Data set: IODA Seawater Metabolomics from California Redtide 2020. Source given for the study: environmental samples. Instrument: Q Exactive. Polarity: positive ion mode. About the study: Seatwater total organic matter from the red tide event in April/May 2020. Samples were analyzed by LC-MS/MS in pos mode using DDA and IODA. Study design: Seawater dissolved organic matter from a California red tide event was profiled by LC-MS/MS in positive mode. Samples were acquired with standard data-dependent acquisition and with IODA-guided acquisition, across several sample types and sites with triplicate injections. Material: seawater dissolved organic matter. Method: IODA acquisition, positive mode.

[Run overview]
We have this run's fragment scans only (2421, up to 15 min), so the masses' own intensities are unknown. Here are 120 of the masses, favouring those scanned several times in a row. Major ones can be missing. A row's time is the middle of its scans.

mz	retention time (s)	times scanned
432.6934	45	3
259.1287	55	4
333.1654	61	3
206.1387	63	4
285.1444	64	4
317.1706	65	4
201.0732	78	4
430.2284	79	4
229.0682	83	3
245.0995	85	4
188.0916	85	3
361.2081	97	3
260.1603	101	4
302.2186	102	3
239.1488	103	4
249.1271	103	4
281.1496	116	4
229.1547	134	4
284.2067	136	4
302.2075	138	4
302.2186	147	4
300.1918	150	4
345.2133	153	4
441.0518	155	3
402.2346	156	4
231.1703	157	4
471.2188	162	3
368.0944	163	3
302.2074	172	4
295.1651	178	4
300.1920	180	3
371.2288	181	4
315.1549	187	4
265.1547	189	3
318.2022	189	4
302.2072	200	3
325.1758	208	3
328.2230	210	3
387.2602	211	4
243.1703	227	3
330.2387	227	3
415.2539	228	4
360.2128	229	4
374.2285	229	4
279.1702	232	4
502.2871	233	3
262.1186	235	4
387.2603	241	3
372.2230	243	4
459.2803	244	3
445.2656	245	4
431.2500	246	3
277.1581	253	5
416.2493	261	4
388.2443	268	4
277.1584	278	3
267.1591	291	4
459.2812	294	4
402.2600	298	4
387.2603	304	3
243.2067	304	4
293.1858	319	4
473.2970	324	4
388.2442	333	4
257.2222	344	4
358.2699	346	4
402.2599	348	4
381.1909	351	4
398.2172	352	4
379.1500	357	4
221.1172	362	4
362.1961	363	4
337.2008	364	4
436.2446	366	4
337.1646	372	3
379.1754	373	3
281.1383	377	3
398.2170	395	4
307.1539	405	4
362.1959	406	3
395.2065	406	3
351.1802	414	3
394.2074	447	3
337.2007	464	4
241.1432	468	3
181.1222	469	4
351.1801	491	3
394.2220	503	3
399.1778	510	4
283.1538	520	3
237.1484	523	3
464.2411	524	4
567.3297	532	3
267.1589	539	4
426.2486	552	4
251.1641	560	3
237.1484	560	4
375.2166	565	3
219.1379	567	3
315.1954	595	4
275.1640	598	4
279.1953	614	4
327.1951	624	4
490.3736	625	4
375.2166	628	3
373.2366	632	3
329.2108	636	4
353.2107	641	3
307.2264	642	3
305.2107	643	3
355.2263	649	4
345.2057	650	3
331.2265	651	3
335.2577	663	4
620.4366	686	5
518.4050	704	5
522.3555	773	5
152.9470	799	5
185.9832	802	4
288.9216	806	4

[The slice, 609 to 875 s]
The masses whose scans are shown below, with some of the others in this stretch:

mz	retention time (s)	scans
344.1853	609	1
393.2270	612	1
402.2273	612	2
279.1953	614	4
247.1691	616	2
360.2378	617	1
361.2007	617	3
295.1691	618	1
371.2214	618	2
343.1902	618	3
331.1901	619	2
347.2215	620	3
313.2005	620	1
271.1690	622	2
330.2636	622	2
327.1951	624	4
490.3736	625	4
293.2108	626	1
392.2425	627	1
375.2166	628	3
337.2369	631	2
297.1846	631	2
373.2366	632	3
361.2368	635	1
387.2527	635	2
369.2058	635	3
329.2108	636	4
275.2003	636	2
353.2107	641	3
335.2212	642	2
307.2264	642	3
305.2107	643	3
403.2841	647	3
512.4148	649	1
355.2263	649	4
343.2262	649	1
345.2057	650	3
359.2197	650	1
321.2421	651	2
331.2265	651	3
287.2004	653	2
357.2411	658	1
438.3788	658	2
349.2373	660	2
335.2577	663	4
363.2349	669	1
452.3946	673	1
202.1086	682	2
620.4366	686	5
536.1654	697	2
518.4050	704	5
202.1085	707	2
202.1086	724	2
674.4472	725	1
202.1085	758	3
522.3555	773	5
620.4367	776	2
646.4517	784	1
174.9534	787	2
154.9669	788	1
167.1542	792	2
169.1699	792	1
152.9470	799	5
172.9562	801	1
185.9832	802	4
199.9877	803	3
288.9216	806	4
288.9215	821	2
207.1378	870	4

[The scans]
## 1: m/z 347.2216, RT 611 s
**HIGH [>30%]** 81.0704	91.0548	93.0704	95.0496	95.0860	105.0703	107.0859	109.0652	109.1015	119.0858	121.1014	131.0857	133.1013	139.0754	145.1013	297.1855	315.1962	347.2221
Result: C21H31O4+; most likely C21H30O4 as [M+H]+. No structure assigned. (p = 0.83).
Fragment ions: m/z 81.0704 C6H9+; m/z 91.0548 C7H7+; m/z 93.0704 C7H9+; m/z 95.0496 C6H7O+; m/z 95.0860 C7H11+; m/z 105.0703 C8H9+; m/z 107.0859 C8H11+; m/z 109.0652 C7H9O+; m/z 109.1015 C8H13+; m/z 119.0858 C9H11+; m/z 139.0754 C8H11O2+; m/z 297.1855 C20H25O2+; m/z 315.1962 C20H27O3+ (loss of CH4O); m/z 347.2221 precursor

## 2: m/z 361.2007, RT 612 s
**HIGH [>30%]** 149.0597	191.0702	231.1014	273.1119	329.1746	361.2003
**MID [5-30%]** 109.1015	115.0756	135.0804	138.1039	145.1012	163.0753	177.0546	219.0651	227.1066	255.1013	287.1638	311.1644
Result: Ion formula C21H29O5+; adduct and structure open. (p = 1.00).
Fragment ions: m/z 109.1015 C8H13+; m/z 115.0756 C6H11O2+; m/z 149.0597 C9H9O2+; m/z 163.0753 C10H11O2+ (loss of C11H18O3); m/z 177.0546 C10H9O3+ (loss of C11H20O2); m/z 191.0702 C11H11O3+ (loss of C10H18O2); m/z 219.0651 C12H11O4+ (loss of C9H18O); m/z 227.1066 C15H15O2+ (loss of C6H14O3); m/z 231.1014 C14H15O3+ (loss of C7H14O2); m/z 273.1119 C16H17O4+ (loss of C5H12O); m/z 287.1638 C18H23O3+ (loss of C3H6O2); m/z 311.1644 C20H23O3+; m/z 329.1746 C20H25O4+ (loss of CH4O); m/z 361.2003 precursor

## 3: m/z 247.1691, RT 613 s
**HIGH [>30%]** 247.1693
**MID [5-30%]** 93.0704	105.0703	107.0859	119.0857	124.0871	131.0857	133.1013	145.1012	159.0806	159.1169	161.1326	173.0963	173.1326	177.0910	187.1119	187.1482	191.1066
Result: Ion formula C16H23O2+; adduct and structure open. (p = 1.00).
Fragment ions: m/z 93.0704 C7H9+ (loss of C9H14O2); m/z 105.0703 C8H9+ (loss of C8H14O2); m/z 107.0859 C8H11+ (loss of C8H12O2); m/z 119.0857 C9H11+ (loss of C7H12O2); m/z 159.0806 C11H11O+ (loss of C5H12O); m/z 159.1169 C12H15+ (loss of C4H8O2); m/z 161.1326 C12H17+ (loss of C4H6O2); m/z 173.0963 C12H13O+ (loss of C4H10O); m/z 173.1326 C13H17+ (loss of C3H6O2); m/z 177.0910 C11H13O2+ (loss of C5H10); m/z 187.1119 C13H15O+ (loss of C3H8O); m/z 187.1482 C14H19+ (loss of C2H4O2); m/z 191.1066 C12H15O2+ (loss of C4H8); m/z 247.1693 precursor

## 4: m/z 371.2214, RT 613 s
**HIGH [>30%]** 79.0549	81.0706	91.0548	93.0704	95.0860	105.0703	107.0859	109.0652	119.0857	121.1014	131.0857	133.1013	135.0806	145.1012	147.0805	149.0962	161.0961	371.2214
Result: Ion formula C23H31O4+; adduct and structure open. (p = 1.00).
Fragment ions: m/z 79.0549 C6H7+; m/z 81.0706 C6H9+; m/z 91.0548 C7H7+; m/z 93.0704 C7H9+; m/z 95.0860 C7H11+; m/z 105.0703 C8H9+; m/z 107.0859 C8H11+; m/z 109.0652 C7H9O+; m/z 119.0857 C9H11+; m/z 147.0805 C10H11O+; m/z 149.0962 C10H13O+; m/z 161.0961 C11H13O+; m/z 371.2214 precursor

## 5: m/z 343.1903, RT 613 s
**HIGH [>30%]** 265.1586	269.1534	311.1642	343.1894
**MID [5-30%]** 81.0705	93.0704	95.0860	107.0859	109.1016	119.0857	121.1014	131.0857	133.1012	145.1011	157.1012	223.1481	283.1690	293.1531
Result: Ion formula C21H27O4+; adduct and structure open. (p = 1.00).
Fragment ions: m/z 81.0705 C6H9+; m/z 93.0704 C7H9+; m/z 95.0860 C7H11+; m/z 107.0859 C8H11+; m/z 109.1016 C8H13+; m/z 119.0857 C9H11+; m/z 157.1012 C12H13+ (loss of C9H14O4); m/z 223.1481 C17H19+ (loss of C4H8O4); m/z 265.1586 C19H21O+ (loss of C2H6O3); m/z 269.1534 C18H21O2+ (loss of C3H6O2); m/z 283.1690 C19H23O2+ (loss of C2H4O2); m/z 293.1531 C20H21O2+; m/z 311.1642 C20H23O3+ (loss of CH4O); m/z 343.1894 precursor

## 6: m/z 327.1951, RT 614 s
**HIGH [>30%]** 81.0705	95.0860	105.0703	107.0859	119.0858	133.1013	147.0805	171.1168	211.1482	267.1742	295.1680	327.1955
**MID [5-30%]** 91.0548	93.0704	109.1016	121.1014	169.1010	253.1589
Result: Ion formula C21H27O3+; adduct and structure open. (p = 1.00).
Fragment ions: m/z 81.0705 C6H9+; m/z 91.0548 C7H7+; m/z 93.0704 C7H9+; m/z 95.0860 C7H11+; m/z 105.0703 C8H9+; m/z 107.0859 C8H11+; m/z 109.1016 C8H13+; m/z 119.0858 C9H11+; m/z 147.0805 C10H11O+ (loss of C11H16O2); m/z 169.1010 C13H13+ (loss of C8H14O3); m/z 171.1168 C13H15+ (loss of C8H12O3); m/z 211.1482 C16H19+ (loss of C5H8O3); m/z 253.1589 C18H21O+ (loss of C3H6O2); m/z 267.1742 C19H23O+ (loss of C2H4O2); m/z 327.1955 precursor

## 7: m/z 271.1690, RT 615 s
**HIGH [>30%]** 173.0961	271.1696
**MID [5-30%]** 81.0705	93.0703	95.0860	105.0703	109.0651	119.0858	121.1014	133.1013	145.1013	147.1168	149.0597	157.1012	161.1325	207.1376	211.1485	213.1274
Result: Ion formula C18H23O2+; adduct and structure open. (p = 1.00).
Fragment ions: m/z 81.0705 C6H9+ (loss of C12H14O2); m/z 93.0703 C7H9+ (loss of C11H14O2); m/z 95.0860 C7H11+ (loss of C11H12O2); m/z 105.0703 C8H9+ (loss of C10H14O2); m/z 109.0651 C7H9O+ (loss of C11H14O); m/z 119.0858 C9H11+ (loss of C9H12O2); m/z 147.1168 C11H15+ (loss of C7H8O2); m/z 149.0597 C9H9O2+ (loss of C9H14); m/z 157.1012 C12H13+ (loss of C6H10O2); m/z 161.1325 C12H17+ (loss of C6H6O2); m/z 173.0961 C12H13O+ (loss of C6H10O); m/z 207.1376 C13H19O2+ (loss of C5H4); m/z 211.1485 C16H19+ (loss of C2H4O2); m/z 213.1274 C15H17O+ (loss of C3H6O); m/z 271.1696 precursor

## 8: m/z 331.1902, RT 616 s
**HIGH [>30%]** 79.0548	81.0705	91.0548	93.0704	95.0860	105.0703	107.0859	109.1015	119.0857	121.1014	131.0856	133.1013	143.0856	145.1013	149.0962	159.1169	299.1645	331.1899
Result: Ion formula C20H27O4+; adduct and structure open. (p = 1.00).
Fragment ions: m/z 79.0548 C6H7+; m/z 81.0705 C6H9+; m/z 91.0548 C7H7+; m/z 93.0704 C7H9+; m/z 95.0860 C7H11+; m/z 105.0703 C8H9+; m/z 107.0859 C8H11+; m/z 109.1015 C8H13+; m/z 119.0857 C9H11+; m/z 143.0856 C11H11+ (loss of C9H16O4); m/z 149.0962 C10H13O+ (loss of C10H14O3); m/z 159.1169 C12H15+ (loss of C8H12O4); m/z 299.1645 C19H23O3+ (loss of CH4O); m/z 331.1899 precursor

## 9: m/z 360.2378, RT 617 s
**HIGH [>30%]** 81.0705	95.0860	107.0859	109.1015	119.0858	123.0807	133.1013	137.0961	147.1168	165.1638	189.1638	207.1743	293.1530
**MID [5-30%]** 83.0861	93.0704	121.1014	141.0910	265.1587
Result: C18H34NO6+; most likely C18H30O6 as [M+NH4]+. No structure assigned. (p = 0.99).
Fragment ions: m/z 81.0705 C6H9+; m/z 83.0861 C6H11+; m/z 93.0704 C7H9+; m/z 95.0860 C7H11+; m/z 107.0859 C8H11+; m/z 109.1015 C8H13+; m/z 119.0858 C9H11+; m/z 123.0807 C8H11O+; m/z 137.0961 C9H13O+; m/z 141.0910 C8H13O2+; m/z 147.1168 C11H15+; m/z 165.1638 C12H21+ (loss of C6H13NO6); m/z 189.1638 C14H21+; m/z 207.1743 C14H23O+ (loss of C4H11NO5)

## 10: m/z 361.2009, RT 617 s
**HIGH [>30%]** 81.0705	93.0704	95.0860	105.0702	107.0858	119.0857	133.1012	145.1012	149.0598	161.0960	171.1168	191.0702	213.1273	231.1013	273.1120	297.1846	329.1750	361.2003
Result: Ion formula C21H29O5+; adduct and structure open. (p = 1.00).
Fragment ions: m/z 81.0705 C6H9+; m/z 93.0704 C7H9+; m/z 95.0860 C7H11+; m/z 105.0702 C8H9+; m/z 107.0858 C8H11+; m/z 119.0857 C9H11+; m/z 149.0598 C9H9O2+; m/z 161.0960 C11H13O+; m/z 171.1168 C13H15+ (loss of C8H14O5); m/z 191.0702 C11H11O3+ (loss of C10H18O2); m/z 213.1273 C15H17O+ (loss of C6H12O4); m/z 231.1013 C14H15O3+ (loss of C7H14O2); m/z 273.1120 C16H17O4+ (loss of C5H12O); m/z 297.1846 C20H25O2+ (loss of CH2O2 + H2O); m/z 329.1750 C20H25O4+ (loss of CH4O); m/z 361.2003 precursor

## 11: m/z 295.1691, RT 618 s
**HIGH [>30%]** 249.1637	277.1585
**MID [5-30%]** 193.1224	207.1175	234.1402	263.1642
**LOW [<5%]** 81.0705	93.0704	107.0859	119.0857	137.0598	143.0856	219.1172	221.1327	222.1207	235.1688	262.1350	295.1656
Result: Ion formula C20H23O2+; adduct and structure open. (p = 1.00).
Fragment ions: m/z 193.1224 C12H17O2+ (loss of C8H6); m/z 207.1175 C16H15+ (loss of C4H8O2); m/z 221.1327 C17H17+ (loss of C3H6O2); m/z 234.1402 C18H18+•; m/z 249.1637 C19H21+ (loss of CH2O2); m/z 277.1585 C20H21O+ (loss of H2O)

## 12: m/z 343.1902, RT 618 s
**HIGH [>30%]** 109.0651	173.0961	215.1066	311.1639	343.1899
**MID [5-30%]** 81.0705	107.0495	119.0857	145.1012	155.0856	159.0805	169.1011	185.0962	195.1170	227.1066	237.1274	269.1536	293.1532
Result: Ion formula C21H27O4+; adduct and structure open. (p = 1.00).
Fragment ions: m/z 81.0705 C6H9+; m/z 107.0495 C7H7O+; m/z 109.0651 C7H9O+; m/z 119.0857 C9H11+; m/z 155.0856 C12H11+ (loss of C9H16O4); m/z 159.0805 C11H11O+ (loss of C10H16O3); m/z 169.1011 C13H13+ (loss of C8H14O4); m/z 173.0961 C12H13O+ (loss of C9H14O3); m/z 185.0962 C13H13O+ (loss of C8H14O3); m/z 195.1170 C15H15+ (loss of C6H12O4); m/z 215.1066 C14H15O2+ (loss of C7H12O2); m/z 227.1066 C15H15O2+ (loss of C6H12O2); m/z 237.1274 C17H17O+ (loss of C4H10O3); m/z 269.1536 C18H21O2+ (loss of C3H6O2); m/z 293.1532 C20H21O2+; m/z 311.1639 C20H23O3+ (loss of CH4O); m/z 343.1899 precursor

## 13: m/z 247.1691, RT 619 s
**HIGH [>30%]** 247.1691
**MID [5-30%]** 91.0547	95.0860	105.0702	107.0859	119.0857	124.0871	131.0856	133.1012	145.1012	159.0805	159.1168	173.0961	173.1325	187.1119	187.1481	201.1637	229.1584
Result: Ion formula C16H23O2+; adduct and structure open. (p = 1.00).
Fragment ions: m/z 91.0547 C7H7+ (loss of C9H16O2); m/z 95.0860 C7H11+ (loss of C9H12O2); m/z 105.0702 C8H9+ (loss of C8H14O2); m/z 107.0859 C8H11+ (loss of C8H12O2); m/z 119.0857 C9H11+ (loss of C7H12O2); m/z 159.0805 C11H11O+ (loss of C5H12O); m/z 159.1168 C12H15+ (loss of C4H8O2); m/z 173.0961 C12H13O+ (loss of C4H10O); m/z 173.1325 C13H17+ (loss of C3H6O2); m/z 187.1119 C13H15O+ (loss of C3H8O); m/z 187.1481 C14H19+ (loss of C2H4O2); m/z 201.1637 C15H21+ (loss of CH2O2); m/z 229.1584 C16H21O+ (loss of H2O); m/z 247.1691 precursor

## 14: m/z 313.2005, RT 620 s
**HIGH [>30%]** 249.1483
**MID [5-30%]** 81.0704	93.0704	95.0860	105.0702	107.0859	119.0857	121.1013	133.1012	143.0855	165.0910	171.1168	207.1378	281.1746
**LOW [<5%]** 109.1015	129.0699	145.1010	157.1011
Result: C17H29O5+; most likely C17H28O5 as [M+H]+. No structure assigned. (p = 0.77).
Fragment ions: m/z 81.0704 C6H9+; m/z 93.0704 C7H9+; m/z 95.0860 C7H11+; m/z 105.0702 C8H9+; m/z 107.0859 C8H11+; m/z 109.1015 C8H13+; m/z 119.0857 C9H11+ (loss of C8H18O5); m/z 129.0699 C10H9+; m/z 143.0855 C11H11+; m/z 157.1011 C12H13+; m/z 165.0910 C10H13O2+ (loss of C7H16O3); m/z 171.1168 C13H15+; m/z 207.1378 C13H19O2+ (loss of C4H10O3); m/z 249.1483 C15H21O3+; m/z 281.1746 C16H25O4+ (loss of CH4O)

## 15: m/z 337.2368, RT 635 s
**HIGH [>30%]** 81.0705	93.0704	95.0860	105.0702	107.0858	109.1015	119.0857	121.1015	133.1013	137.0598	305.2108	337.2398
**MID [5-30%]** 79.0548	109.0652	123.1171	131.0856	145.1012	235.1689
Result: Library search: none. No formula scored well. Neutral losses: CH4O to 305.2108. Fragments with one fitting formula: 137.0598 C8H9O2+, 123.1171 C9H15+, 119.0857 C9H11+, 109.1015 C8H13+, 109.0652 C7H9O+, 107.0858 C8H11+, 105.0702 C8H9+, 95.0860 C7H11+, 93.0704 C7H9+.

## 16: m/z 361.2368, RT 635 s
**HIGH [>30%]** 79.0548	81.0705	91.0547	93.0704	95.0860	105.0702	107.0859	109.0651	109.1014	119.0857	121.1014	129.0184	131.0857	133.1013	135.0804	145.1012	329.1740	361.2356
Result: C22H33O4+; most likely C22H32O4 as [M+H]+. No structure assigned. (p = 0.83).
Fragment ions: m/z 79.0548 C6H7+; m/z 81.0705 C6H9+; m/z 91.0547 C7H7+; m/z 93.0704 C7H9+; m/z 95.0860 C7H11+; m/z 105.0702 C8H9+; m/z 107.0859 C8H11+; m/z 109.0651 C7H9O+; m/z 109.1014 C8H13+; m/z 119.0857 C9H11+; m/z 129.0184 C5H5O4+; m/z 361.2356 precursor

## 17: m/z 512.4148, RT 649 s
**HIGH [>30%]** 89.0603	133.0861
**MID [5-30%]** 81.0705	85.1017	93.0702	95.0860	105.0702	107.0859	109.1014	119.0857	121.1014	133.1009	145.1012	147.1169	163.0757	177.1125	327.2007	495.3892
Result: [M+NH4]+ of C26H54O8; a weak lead is Dodecylheptaglycol, CCCCCCCCCCCCOCCOCCOCCOCCOCCOCCOCCO or something close to it. (p = 0.65). Class: Organooxygen compounds. This scan alone may not settle the call.
Fragment ions: m/z 81.0705 C6H9+; m/z 85.1017 C6H13+; m/z 89.0603 C4H9O2+; m/z 93.0702 C7H9+; m/z 95.0860 C7H11+; m/z 105.0702 C8H9+; m/z 107.0859 C8H11+; m/z 109.1014 C8H13+; m/z 119.0857 C9H11+; m/z 147.1169 C11H15+; m/z 163.0757 C10H11O2+; m/z 177.1125 C8H17O4+; m/z 327.2007 C14H31O8+ (loss of C12H27N); m/z 495.3892 C26H55O8+ (loss of NH3)

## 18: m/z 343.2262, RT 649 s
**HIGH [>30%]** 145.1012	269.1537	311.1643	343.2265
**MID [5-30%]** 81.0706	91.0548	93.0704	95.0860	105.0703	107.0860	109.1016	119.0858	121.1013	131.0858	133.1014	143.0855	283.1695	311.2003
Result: Ion formula C22H31O3+; adduct and structure open. (p = 1.00).
Fragment ions: m/z 81.0706 C6H9+; m/z 91.0548 C7H7+; m/z 93.0704 C7H9+; m/z 95.0860 C7H11+; m/z 105.0703 C8H9+; m/z 107.0860 C8H11+; m/z 109.1016 C8H13+; m/z 119.0858 C9H11+; m/z 143.0855 C11H11+; m/z 269.1537 C18H21O2+ (loss of C4H10O); m/z 283.1695 C19H23O2+ (loss of C3H8O); m/z 311.2003 C21H27O2+ (loss of CH4O); m/z 343.2265 precursor

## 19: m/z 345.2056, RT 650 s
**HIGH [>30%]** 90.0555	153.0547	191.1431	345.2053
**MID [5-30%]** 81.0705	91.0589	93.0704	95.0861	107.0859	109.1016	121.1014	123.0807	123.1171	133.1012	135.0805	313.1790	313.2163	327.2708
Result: Best ion formula, uncertain: C21H29O4+. (p = 0.80).
Fragment ions: m/z 81.0705 C6H9+; m/z 93.0704 C7H9+; m/z 95.0861 C7H11+; m/z 107.0859 C8H11+; m/z 109.1016 C8H13+; m/z 123.0807 C8H11O+; m/z 123.1171 C9H15+; m/z 153.0547 C8H9O3+ (loss of C13H20O); m/z 191.1431 C13H19O+ (loss of C8H10O3); m/z 345.2053 precursor

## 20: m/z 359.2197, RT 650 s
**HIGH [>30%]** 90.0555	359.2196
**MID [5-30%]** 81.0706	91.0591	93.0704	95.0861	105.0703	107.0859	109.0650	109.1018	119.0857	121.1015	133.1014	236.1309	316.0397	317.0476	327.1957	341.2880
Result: Best ion formula, uncertain: C20H32NaO4+. This ion alone may not settle the call.

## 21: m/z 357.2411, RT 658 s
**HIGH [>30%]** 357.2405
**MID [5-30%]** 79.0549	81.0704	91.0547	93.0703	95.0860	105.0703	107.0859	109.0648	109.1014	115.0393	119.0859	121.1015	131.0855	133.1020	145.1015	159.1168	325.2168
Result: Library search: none. No formula scored well. Fragments with one fitting formula: 159.1168 C12H15+, 119.0859 C9H11+, 115.0393 C5H7O3+, 109.1014 C8H13+, 109.0648 C7H9O+, 107.0859 C8H11+, 105.0703 C8H9+, 95.0860 C7H11+, 93.0703 C7H9+, 91.0547 C7H7+.

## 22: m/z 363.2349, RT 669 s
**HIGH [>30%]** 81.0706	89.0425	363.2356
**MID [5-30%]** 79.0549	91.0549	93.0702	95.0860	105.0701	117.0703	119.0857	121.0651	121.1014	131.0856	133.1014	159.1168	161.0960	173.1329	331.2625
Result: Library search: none. No formula scored well. Fragments with one fitting formula: 173.1329 C13H17+, 159.1168 C12H15+, 121.0651 C8H9O+, 119.0857 C9H11+, 117.0703 C9H9+, 105.0701 C8H9+, 95.0860 C7H11+, 93.0702 C7H9+.

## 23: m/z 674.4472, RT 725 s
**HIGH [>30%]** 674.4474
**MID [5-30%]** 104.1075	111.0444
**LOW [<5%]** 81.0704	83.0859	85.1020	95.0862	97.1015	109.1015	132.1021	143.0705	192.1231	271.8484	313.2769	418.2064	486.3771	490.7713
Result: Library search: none. Formula candidates: C35H64NO11+ 0.80. If C35H64NO11+: fragments: 418.2064 C19H32NO9+, 192.1231 C8H18NO4+, 143.0705 C7H11O3+, 111.0444 C6H7O2+, 109.1015 C8H13+, 97.1015 C7H13+, 95.0862 C7H11+, 85.1020 C6H13+, 83.0859 C6H11+, 81.0704 C6H9+.

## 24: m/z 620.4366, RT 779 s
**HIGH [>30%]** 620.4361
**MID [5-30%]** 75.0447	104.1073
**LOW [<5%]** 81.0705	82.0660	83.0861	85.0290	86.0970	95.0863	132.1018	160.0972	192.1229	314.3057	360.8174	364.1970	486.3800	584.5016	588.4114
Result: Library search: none. No formula scored well. Neutral losses: CH4O to 588.4114. Fragments with one fitting formula: 160.0972 C7H14NO3+, 132.1018 C6H14NO2+, 104.1073 C5H14NO+.

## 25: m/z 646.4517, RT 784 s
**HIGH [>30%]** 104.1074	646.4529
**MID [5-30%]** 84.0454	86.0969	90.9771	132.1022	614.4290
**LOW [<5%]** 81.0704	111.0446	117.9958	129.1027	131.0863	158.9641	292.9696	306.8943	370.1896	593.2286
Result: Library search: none. No formula scored well. Fragments with one fitting formula: 132.1022 C6H14NO2+, 129.1027 C6H13N2O+, 111.0446 C6H7O2+, 104.1074 C5H14NO+, 86.0969 C5H12N+, 81.0704 C6H9+.

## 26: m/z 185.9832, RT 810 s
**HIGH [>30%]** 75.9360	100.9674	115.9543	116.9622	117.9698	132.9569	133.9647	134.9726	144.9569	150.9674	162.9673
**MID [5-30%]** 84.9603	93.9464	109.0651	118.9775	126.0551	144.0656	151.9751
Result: Reads as inorganic or metal-containing ion. (p = 0.80)

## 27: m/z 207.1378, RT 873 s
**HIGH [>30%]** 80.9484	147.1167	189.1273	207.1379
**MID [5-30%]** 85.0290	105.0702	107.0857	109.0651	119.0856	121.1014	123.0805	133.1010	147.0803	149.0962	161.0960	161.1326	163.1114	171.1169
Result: C13H19O2+; most likely C13H18O2 as [M+H]+. No structure assigned. (p = 0.75).
Fragment ions: m/z 85.0290 C4H5O2+ (loss of C9H14); m/z 105.0702 C8H9+ (loss of C5H10O2); m/z 107.0857 C8H11+ (loss of C5H8O2); m/z 109.0651 C7H9O+ (loss of C6H10O); m/z 119.0856 C9H11+ (loss of C4H8O2); m/z 123.0805 C8H11O+ (loss of C5H8O); m/z 147.0803 C10H11O+ (loss of C3H8O); m/z 147.1167 C11H15+ (loss of C2H4O2); m/z 149.0962 C10H13O+ (loss of C3H6O); m/z 161.0960 C11H13O+ (loss of C2H6O); m/z 161.1326 C12H17+ (loss of CH2O2); m/z 163.1114 C11H15O+ (loss of C2H4O); m/z 171.1169 C13H15+ (loss of 2 H2O); m/z 189.1273 C13H17O+ (loss of H2O); m/z 207.1379 precursor

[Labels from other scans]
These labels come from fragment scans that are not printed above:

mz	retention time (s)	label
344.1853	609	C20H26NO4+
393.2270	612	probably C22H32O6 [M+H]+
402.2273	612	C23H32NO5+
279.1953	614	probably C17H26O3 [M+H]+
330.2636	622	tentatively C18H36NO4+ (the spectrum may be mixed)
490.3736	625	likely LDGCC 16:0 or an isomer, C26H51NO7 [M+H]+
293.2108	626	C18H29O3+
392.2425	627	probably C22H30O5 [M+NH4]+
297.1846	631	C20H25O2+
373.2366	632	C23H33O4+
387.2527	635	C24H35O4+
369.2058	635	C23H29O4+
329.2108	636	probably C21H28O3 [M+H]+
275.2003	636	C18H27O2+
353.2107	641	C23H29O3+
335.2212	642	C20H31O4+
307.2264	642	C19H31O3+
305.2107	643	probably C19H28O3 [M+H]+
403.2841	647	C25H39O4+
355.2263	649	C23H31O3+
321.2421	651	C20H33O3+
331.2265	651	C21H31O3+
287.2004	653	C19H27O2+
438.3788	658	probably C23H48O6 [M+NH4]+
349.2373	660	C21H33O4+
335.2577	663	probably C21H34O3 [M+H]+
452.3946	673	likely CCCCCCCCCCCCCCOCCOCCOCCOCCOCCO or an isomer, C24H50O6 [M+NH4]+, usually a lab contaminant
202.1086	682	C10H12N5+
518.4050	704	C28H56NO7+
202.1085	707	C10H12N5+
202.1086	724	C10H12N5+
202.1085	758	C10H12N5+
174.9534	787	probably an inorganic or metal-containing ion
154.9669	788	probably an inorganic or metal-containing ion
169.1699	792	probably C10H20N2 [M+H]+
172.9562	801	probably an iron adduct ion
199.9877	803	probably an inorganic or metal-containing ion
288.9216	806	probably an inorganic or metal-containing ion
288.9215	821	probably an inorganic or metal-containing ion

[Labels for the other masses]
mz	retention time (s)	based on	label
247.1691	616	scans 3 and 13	C16H23O2+
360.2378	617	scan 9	probably C18H30O6 [M+NH4]+
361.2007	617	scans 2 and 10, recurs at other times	C21H29O5+ (perhaps background, or a peak's tail)
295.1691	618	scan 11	C20H23O2+
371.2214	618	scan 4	C23H31O4+
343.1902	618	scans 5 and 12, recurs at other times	C21H27O4+ (perhaps background, or a peak's tail)
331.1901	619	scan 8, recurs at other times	C20H27O4+ (perhaps background, or a peak's tail)
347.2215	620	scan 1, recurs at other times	probably C21H30O4 [M+H]+ (perhaps background, or a peak's tail)
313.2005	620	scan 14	probably C17H28O5 [M+H]+
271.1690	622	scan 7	C18H23O2+
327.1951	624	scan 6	C21H27O3+
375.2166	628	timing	probably [M+H]+ of the molecule that gives 392.2425 (C22H30O5)
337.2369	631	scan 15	unknown
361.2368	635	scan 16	probably C22H32O4 [M+H]+
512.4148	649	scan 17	tentatively Dodecylheptaglycol or an isomer, C26H54O8 [M+NH4]+, usually a lab contaminant
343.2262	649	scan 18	C22H31O3+
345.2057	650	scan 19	tentatively C21H29O4+
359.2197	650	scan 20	tentatively C20H32NaO4+
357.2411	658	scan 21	unknown
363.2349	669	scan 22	unknown
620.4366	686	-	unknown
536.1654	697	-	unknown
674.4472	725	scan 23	unknown
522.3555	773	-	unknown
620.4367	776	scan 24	unknown
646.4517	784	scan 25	unknown
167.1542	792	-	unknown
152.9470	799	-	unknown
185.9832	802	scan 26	probably an inorganic or metal-containing ion
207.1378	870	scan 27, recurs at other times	probably C13H18O2 [M+H]+ (perhaps background, or a peak's tail)

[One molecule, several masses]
- At 627 s, 2 masses probably come from one molecule, C22H30O5: 392.2425 [M+NH4]+ and 375.2166 [M+H]+.